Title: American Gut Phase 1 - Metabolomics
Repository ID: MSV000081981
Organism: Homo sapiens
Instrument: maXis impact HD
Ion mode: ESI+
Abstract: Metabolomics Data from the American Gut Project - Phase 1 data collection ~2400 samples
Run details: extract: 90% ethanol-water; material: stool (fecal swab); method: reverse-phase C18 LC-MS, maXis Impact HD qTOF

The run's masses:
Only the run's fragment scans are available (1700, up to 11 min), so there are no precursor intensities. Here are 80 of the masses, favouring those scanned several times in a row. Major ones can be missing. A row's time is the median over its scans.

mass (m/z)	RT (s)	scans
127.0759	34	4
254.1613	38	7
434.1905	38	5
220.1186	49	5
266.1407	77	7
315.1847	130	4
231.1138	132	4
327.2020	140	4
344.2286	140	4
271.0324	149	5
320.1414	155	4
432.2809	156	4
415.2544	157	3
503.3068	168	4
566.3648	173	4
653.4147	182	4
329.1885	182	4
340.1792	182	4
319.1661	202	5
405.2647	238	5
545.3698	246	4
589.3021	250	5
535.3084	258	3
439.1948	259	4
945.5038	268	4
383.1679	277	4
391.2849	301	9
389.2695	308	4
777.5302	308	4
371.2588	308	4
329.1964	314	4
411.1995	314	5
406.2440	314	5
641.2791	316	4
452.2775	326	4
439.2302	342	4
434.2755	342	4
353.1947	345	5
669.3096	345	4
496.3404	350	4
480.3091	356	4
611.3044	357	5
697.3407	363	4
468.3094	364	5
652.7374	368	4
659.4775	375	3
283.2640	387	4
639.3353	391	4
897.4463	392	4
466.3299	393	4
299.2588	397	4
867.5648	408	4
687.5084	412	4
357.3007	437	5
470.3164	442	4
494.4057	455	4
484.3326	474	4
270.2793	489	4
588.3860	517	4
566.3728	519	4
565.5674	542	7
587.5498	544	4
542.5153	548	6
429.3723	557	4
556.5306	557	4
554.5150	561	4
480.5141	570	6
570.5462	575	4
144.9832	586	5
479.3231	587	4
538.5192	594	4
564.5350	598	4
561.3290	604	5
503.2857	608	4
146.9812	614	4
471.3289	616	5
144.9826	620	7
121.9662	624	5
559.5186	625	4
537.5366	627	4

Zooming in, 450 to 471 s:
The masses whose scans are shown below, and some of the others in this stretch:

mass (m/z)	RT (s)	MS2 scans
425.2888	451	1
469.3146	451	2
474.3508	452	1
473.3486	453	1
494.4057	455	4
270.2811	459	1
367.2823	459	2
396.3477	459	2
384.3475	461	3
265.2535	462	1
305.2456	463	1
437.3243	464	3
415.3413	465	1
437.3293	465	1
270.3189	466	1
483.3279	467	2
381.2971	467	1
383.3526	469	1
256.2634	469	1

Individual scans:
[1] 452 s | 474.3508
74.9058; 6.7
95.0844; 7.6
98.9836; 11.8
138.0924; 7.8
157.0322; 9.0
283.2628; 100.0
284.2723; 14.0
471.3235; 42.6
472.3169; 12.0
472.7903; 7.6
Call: Ion formula probably C26H49O7+. What was isolated is the M+1 isotope of that ion.

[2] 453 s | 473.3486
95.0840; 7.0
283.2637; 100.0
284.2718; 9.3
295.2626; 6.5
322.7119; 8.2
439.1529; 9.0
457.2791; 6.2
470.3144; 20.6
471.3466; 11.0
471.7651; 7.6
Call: Ion formula probably C26H49O7+. Another ion of the same compound would help confirm this. Estimated probability 0.80.
Peaks:
- m/z 283.2637 C18H35O2+

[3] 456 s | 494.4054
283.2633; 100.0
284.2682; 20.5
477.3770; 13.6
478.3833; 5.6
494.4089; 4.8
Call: The ion is C26H56NO7+. Some main peaks are unassigned, so the spectrum may be mixed.

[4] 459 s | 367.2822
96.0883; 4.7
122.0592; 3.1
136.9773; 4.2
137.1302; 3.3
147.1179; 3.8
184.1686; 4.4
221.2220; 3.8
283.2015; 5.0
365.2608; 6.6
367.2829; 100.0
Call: Ion formula probably C20H40NaO4+. This scan alone may not settle the call.

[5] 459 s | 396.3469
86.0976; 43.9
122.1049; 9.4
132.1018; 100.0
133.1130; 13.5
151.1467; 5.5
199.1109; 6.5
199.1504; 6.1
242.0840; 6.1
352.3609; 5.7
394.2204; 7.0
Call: The ion is C24H46NO3+. This scan alone may not settle the call. Estimated probability 0.96.
Peaks:
- m/z 86.0976 C5H12N+
- m/z 132.1018 C6H14NO2+

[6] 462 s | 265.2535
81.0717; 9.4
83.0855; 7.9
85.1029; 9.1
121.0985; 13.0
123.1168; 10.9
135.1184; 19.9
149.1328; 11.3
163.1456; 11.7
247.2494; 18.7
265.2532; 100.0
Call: Fragments with one fitting formula: 149.1328 C11H17+, 123.1168 C9H15+, 83.0855 C6H11+.

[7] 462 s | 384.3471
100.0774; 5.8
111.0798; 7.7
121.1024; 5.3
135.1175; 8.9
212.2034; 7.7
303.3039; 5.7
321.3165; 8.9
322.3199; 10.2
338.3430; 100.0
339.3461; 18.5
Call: Ion C23H46NO3+, likely [M+H]+ of C23H45NO3; structure open. Estimated probability 0.80. Likely class: Carboxylic acids and derivatives.
Peaks:
- m/z 121.1024 C9H13+
- m/z 135.1175 C10H15+
- m/z 321.3165 C22H41O+ (loss of CH5NO2)
- m/z 338.3430 C22H44NO+ (loss of CH2O2)

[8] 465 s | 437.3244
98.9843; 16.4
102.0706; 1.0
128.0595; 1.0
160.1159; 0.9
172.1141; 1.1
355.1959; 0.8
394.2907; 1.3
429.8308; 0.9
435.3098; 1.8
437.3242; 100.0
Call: Ion formula probably C24H46NaO5+. Another ion of the same compound would help confirm this. Estimated probability 0.69.

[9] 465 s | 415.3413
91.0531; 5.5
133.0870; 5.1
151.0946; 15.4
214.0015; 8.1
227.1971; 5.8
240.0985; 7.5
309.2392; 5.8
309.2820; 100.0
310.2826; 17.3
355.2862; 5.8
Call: The ion is C24H47O5+. This scan alone may not settle the call. Some main peaks are unassigned, so the spectrum may be mixed.

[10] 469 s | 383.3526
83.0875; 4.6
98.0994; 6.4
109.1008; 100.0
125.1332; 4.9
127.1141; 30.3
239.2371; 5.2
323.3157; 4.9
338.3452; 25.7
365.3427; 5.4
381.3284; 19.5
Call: Ion C24H47O3+, likely [M+H]+ of C24H46O3; structure open. Estimated probability 0.70.
Peaks:
- m/z 109.1008 C8H13+
- m/z 125.1332 C9H17+
- m/z 239.2371 C16H31O+
- m/z 365.3427 C24H45O2+ (loss of H2O)

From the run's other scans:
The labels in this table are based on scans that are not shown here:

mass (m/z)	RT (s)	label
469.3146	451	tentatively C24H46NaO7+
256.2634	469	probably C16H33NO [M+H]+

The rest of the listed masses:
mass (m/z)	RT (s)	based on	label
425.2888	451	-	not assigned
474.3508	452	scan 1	perhaps an isotope peak of C26H49O7+
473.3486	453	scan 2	tentatively C26H49O7+
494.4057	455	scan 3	probably C26H56NO7+ (the spectrum may be mixed)
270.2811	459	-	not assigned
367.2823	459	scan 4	tentatively C20H40NaO4+
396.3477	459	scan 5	probably C24H46NO3+
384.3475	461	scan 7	probably C23H45NO3 [M+H]+
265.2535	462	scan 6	not assigned
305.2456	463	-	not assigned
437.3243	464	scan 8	tentatively C24H46NaO5+
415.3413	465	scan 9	probably C24H47O5+ (the spectrum may be mixed)
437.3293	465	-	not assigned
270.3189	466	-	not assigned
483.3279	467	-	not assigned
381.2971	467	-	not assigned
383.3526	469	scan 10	probably C24H46O3 [M+H]+